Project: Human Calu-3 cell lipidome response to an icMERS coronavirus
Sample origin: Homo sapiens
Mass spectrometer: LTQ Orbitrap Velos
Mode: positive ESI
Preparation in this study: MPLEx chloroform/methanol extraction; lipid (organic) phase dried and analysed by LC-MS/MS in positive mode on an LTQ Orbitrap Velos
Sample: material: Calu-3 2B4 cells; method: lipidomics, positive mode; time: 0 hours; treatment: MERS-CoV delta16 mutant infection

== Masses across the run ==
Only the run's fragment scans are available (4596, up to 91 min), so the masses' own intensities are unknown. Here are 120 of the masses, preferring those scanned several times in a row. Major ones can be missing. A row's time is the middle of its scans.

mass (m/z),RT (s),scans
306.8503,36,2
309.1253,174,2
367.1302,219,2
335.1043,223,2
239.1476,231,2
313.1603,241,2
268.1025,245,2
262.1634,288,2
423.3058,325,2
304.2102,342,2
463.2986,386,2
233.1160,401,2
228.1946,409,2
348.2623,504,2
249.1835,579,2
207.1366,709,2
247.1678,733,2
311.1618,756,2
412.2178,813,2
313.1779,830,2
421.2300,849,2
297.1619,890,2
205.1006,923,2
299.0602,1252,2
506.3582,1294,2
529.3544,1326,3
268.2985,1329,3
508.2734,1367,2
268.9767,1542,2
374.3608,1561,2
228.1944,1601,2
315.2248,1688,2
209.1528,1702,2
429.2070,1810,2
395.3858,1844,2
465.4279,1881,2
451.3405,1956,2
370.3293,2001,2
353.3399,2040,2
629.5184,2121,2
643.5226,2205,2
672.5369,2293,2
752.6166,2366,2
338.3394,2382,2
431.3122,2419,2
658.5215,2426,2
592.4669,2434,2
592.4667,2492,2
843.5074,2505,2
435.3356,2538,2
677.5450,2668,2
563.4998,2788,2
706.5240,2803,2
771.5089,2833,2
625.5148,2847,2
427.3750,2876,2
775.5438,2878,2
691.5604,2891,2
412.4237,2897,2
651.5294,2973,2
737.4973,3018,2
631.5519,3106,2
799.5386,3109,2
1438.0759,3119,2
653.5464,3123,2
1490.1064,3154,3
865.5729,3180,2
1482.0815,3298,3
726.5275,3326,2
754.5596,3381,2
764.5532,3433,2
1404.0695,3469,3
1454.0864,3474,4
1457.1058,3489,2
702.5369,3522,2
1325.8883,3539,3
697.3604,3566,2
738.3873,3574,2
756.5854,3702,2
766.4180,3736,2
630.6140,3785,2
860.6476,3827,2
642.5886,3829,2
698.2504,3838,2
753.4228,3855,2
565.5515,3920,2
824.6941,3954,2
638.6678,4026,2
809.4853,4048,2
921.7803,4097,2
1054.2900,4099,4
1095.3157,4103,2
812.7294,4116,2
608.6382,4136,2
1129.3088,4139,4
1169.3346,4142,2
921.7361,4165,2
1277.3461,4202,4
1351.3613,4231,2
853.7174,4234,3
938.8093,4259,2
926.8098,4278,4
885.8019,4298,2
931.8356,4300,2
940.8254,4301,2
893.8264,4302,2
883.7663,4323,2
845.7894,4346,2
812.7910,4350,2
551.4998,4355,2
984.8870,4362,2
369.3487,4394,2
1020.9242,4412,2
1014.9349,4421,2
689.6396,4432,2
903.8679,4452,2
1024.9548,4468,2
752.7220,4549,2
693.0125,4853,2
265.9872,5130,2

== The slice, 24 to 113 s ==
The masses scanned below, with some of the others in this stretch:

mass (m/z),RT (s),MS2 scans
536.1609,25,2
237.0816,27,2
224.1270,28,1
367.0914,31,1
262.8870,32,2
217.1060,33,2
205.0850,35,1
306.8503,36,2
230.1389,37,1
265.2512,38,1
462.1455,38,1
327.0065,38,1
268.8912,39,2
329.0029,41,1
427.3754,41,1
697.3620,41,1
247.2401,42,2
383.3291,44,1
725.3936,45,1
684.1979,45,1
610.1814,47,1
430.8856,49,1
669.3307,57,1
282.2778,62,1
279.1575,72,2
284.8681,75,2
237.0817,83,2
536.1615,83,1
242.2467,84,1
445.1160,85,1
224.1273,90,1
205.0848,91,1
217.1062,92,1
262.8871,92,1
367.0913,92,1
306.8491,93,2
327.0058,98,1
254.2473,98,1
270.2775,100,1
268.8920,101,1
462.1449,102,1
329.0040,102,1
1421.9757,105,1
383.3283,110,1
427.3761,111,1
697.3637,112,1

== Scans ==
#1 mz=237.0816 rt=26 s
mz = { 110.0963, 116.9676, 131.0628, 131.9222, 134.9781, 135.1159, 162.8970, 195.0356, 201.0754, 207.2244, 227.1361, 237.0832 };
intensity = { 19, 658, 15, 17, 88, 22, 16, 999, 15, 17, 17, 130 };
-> Likely inorganic or metal-containing ion.

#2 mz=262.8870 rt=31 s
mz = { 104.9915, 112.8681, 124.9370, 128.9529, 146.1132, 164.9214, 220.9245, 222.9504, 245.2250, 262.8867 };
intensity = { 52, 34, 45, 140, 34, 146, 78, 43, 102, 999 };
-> Likely inorganic or metal-containing ion.

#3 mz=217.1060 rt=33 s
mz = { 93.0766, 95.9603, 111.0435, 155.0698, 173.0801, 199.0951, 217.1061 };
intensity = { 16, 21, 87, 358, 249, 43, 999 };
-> Best ion formula, uncertain: C10H17O5+. This spectrum alone may not be enough to confirm it.
Ranked candidates:
0.07 bis(2-hydroxyethyl) hexanedioate, O=C(CCCCC(=O)OCCO)OCCO as [M+H-H2O]+
0.07 Lactone G (AA-DEG), O=C1CCCCC(=O)OCCOCCO1 as [M+H]+
0.05 6-[2-(2-hydroxyethoxy)ethoxy]-6-oxohexanoic acid, O=C(O)CCCCC(=O)OCCOCCO as [M+H-H2O]+
0.81 other
Fragment ions:
111.0435 C6H7O2+ (loss of C4H10O3)
155.0698 C8H11O3+ (loss of C2H6O2)
173.0801 C8H13O4+ (loss of C2H4O)
199.0951 C10H15O4+ (loss of H2O)
217.1061 precursor

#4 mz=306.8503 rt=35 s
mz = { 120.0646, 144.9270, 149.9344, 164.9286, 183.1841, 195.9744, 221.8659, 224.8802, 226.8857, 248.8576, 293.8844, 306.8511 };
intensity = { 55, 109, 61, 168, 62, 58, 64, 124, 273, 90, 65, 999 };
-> Likely inorganic or metal-containing ion.

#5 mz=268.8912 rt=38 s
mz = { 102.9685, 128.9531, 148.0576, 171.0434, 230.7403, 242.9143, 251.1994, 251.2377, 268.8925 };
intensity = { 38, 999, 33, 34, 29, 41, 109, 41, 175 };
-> Likely inorganic or metal-containing ion.

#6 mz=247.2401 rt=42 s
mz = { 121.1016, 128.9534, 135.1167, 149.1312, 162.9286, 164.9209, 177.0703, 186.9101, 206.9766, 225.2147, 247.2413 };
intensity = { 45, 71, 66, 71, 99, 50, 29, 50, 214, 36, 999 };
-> The ion is C18H31+. Another ion of the same compound would help confirm this.

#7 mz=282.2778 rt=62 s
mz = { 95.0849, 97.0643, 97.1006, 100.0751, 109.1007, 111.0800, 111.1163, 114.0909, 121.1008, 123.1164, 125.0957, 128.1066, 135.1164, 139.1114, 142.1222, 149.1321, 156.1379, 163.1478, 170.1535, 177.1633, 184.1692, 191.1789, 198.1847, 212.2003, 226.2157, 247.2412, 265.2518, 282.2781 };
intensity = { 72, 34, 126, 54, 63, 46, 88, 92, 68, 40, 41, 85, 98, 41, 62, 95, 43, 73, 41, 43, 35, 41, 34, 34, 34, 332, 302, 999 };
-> [M+H]+ of FA 18:1 amide, C18H35NO; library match, given at the level the spectrum supports. Class: fatty acid amide.
Fragment ions:
95.0849 C7H11+ (loss of C11H25NO)
97.0643 C6H9O+ (loss of C12H27N)
97.1006 C7H13+ (loss of C11H23NO)
100.0751 C5H10NO+ (loss of C13H26)
109.1007 C8H13+ (loss of C10H23NO)
111.0800 C7H11O+ (loss of C11H25N)
111.1163 C8H15+ (loss of C10H21NO)
114.0909 C6H12NO+ (loss of C12H24)
121.1008 C9H13+
123.1164 C9H15+ (loss of C9H21NO)
125.0957 C8H13O+ (loss of C10H23N)
128.1066 C7H14NO+ (loss of C11H22)
135.1164 C10H15+
139.1114 C9H15O+ (loss of C9H21N)
142.1222 C8H16NO+ (loss of C10H20)
149.1321 C11H17+
156.1379 C9H18NO+ (loss of C9H18)
170.1535 C10H20NO+ (loss of C8H16)
184.1692 C11H22NO+ (loss of C7H14)
198.1847 C12H24NO+ (loss of C6H12)
212.2003 C13H26NO+ (loss of C5H10)
226.2157 C14H28NO+ (loss of C4H8)
247.2412 C18H31+ (loss of H2O + NH3)
265.2518 C18H33O+ (loss of NH3)
282.2781 precursor

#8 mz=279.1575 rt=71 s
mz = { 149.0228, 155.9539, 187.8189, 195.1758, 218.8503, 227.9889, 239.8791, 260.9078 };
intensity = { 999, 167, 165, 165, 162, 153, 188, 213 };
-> C16H23O4+; most likely C16H22O4 as [M+H]+. No structure assigned.

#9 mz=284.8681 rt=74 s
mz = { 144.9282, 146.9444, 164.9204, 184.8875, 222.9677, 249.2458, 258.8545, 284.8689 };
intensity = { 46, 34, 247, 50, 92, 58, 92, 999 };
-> Likely inorganic or metal-containing ion.

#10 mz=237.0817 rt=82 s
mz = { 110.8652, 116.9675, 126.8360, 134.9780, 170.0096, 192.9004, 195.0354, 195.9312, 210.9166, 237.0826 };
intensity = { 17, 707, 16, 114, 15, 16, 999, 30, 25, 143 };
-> Likely inorganic or metal-containing ion.

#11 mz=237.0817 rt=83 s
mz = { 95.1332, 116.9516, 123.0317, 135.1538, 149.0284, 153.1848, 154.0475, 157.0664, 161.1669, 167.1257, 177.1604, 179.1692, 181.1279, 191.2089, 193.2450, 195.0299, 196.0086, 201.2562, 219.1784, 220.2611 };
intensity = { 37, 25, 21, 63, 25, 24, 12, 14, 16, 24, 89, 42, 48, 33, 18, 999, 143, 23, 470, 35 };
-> Likely inorganic or metal-containing ion. A better scan would help confirm this.

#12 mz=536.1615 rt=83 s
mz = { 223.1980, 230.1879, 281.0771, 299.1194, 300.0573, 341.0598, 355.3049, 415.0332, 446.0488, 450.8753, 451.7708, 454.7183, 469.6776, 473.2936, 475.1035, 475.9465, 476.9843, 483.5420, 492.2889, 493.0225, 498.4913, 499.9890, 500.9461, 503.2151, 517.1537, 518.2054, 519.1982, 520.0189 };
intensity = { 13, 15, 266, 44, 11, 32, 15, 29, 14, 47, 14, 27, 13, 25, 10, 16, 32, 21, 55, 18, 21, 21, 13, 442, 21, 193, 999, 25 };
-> Likely siloxane background ion. A better scan would help confirm this.

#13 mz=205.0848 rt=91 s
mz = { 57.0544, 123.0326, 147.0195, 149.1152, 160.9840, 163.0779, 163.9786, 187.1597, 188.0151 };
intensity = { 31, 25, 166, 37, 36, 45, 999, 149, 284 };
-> Likely inorganic or metal-containing ion. A better scan would help confirm this.

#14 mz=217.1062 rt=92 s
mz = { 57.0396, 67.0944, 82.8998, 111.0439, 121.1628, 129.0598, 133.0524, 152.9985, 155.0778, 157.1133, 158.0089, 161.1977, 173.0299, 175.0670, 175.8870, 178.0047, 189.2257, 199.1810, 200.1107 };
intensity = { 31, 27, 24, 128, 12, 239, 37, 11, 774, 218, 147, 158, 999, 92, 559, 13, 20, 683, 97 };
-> Best ion formula, uncertain: C10H17O5+. A better scan would help confirm this. Much of the strong signal is not assigned to this ion.

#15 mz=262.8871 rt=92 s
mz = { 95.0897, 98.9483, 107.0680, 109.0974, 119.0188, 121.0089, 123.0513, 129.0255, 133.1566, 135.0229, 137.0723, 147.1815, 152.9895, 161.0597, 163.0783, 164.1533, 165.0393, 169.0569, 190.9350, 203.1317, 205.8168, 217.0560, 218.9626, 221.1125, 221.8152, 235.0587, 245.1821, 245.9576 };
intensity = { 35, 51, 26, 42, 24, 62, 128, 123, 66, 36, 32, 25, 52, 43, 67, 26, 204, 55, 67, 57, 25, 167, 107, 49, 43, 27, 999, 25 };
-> Likely inorganic or metal-containing ion. A better scan would help confirm this.

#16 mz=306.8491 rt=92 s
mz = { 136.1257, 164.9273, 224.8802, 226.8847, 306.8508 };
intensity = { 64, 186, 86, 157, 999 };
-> Likely inorganic or metal-containing ion.

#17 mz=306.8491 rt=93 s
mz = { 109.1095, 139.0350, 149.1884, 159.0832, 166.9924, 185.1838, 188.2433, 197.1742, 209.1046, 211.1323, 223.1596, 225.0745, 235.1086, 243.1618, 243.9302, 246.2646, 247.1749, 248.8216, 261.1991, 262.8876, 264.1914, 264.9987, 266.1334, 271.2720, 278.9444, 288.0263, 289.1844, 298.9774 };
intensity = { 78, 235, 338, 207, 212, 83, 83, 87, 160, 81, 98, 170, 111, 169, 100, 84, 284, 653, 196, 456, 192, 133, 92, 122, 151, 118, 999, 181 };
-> Likely inorganic or metal-containing ion. A better scan would help confirm this.

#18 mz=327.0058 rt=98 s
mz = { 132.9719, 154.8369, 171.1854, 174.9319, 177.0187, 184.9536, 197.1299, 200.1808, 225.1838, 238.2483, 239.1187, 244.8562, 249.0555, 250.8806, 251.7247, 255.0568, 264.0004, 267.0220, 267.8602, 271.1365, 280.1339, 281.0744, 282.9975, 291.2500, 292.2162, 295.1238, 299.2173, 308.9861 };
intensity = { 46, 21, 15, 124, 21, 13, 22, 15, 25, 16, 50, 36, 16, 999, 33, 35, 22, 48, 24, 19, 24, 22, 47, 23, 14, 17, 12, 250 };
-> The ion is C9H19Cl3O4P+. A better scan would help confirm this. Much of the strong signal is not assigned to this ion.

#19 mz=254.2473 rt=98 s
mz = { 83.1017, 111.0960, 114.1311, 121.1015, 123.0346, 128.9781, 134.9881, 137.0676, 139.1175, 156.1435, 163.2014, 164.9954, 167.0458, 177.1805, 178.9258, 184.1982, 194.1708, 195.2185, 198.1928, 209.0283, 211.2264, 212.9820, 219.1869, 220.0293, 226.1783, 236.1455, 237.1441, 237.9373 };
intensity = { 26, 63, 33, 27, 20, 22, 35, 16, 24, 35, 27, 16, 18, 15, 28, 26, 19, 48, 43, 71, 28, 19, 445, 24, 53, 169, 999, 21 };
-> Best ion formula, uncertain: C16H32NO+. A better scan would help confirm this. Much of the strong signal is not assigned to this ion.

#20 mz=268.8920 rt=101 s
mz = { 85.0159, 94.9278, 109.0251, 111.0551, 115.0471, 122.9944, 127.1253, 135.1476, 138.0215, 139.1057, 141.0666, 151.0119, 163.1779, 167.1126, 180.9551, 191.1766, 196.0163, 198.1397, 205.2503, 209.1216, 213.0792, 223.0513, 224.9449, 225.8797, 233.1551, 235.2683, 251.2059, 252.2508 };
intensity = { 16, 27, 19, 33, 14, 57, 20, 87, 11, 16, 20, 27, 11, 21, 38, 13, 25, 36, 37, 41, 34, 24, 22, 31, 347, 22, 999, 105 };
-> Likely inorganic or metal-containing ion. A better scan would help confirm this.

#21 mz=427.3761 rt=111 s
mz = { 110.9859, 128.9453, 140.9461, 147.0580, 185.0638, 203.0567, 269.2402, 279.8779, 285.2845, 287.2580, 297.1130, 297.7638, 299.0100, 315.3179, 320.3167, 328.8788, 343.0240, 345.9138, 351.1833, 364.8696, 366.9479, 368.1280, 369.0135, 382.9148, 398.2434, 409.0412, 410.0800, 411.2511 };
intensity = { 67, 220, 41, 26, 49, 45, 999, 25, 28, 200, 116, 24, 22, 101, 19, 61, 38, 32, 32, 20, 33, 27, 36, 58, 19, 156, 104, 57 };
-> Best ion formula, uncertain: C26H51O4+. Much of the strong signal is not assigned to this ion.

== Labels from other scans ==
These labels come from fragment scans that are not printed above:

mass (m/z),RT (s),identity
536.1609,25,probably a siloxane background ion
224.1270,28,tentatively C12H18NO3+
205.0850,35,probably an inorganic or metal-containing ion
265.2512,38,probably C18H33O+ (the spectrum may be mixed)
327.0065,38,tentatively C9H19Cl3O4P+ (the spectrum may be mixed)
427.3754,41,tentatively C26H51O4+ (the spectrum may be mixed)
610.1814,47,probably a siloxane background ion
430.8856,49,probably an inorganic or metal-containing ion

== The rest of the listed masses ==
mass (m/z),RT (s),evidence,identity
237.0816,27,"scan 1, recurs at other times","probably an inorganic or metal-containing ion (perhaps background, or a peak's tail)"
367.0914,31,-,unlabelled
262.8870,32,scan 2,probably an inorganic or metal-containing ion
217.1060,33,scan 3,tentatively C10H17O5+
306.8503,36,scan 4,probably an inorganic or metal-containing ion
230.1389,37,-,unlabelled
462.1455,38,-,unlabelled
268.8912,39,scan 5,probably an inorganic or metal-containing ion
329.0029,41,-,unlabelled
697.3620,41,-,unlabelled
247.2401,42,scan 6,probably C18H31+
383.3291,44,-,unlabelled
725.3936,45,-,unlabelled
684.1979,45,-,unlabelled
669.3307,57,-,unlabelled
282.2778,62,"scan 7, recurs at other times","putatively FA 18:1 amide, C18H35NO [M+H]+, usually a lab contaminant (perhaps background, or a peak's tail)"
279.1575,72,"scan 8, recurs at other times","probably C16H22O4 [M+H]+ (perhaps background, or a peak's tail)"
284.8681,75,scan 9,probably an inorganic or metal-containing ion
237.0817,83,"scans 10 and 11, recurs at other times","probably an inorganic or metal-containing ion (perhaps background, or a peak's tail)"
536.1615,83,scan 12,probably a siloxane background ion
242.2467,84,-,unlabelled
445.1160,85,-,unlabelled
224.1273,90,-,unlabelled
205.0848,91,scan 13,probably an inorganic or metal-containing ion
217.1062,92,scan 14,tentatively C10H17O5+ (the spectrum may be mixed)
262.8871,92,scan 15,probably an inorganic or metal-containing ion
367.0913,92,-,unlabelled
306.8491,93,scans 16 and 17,probably an inorganic or metal-containing ion
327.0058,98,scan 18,probably C9H19Cl3O4P+ (the spectrum may be mixed)
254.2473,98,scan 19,tentatively C16H32NO+ (the spectrum may be mixed)
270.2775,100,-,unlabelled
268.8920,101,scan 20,probably an inorganic or metal-containing ion
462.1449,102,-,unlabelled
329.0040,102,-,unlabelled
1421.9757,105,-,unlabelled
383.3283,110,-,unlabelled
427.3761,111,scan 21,tentatively C26H51O4+ (the spectrum may be mixed)
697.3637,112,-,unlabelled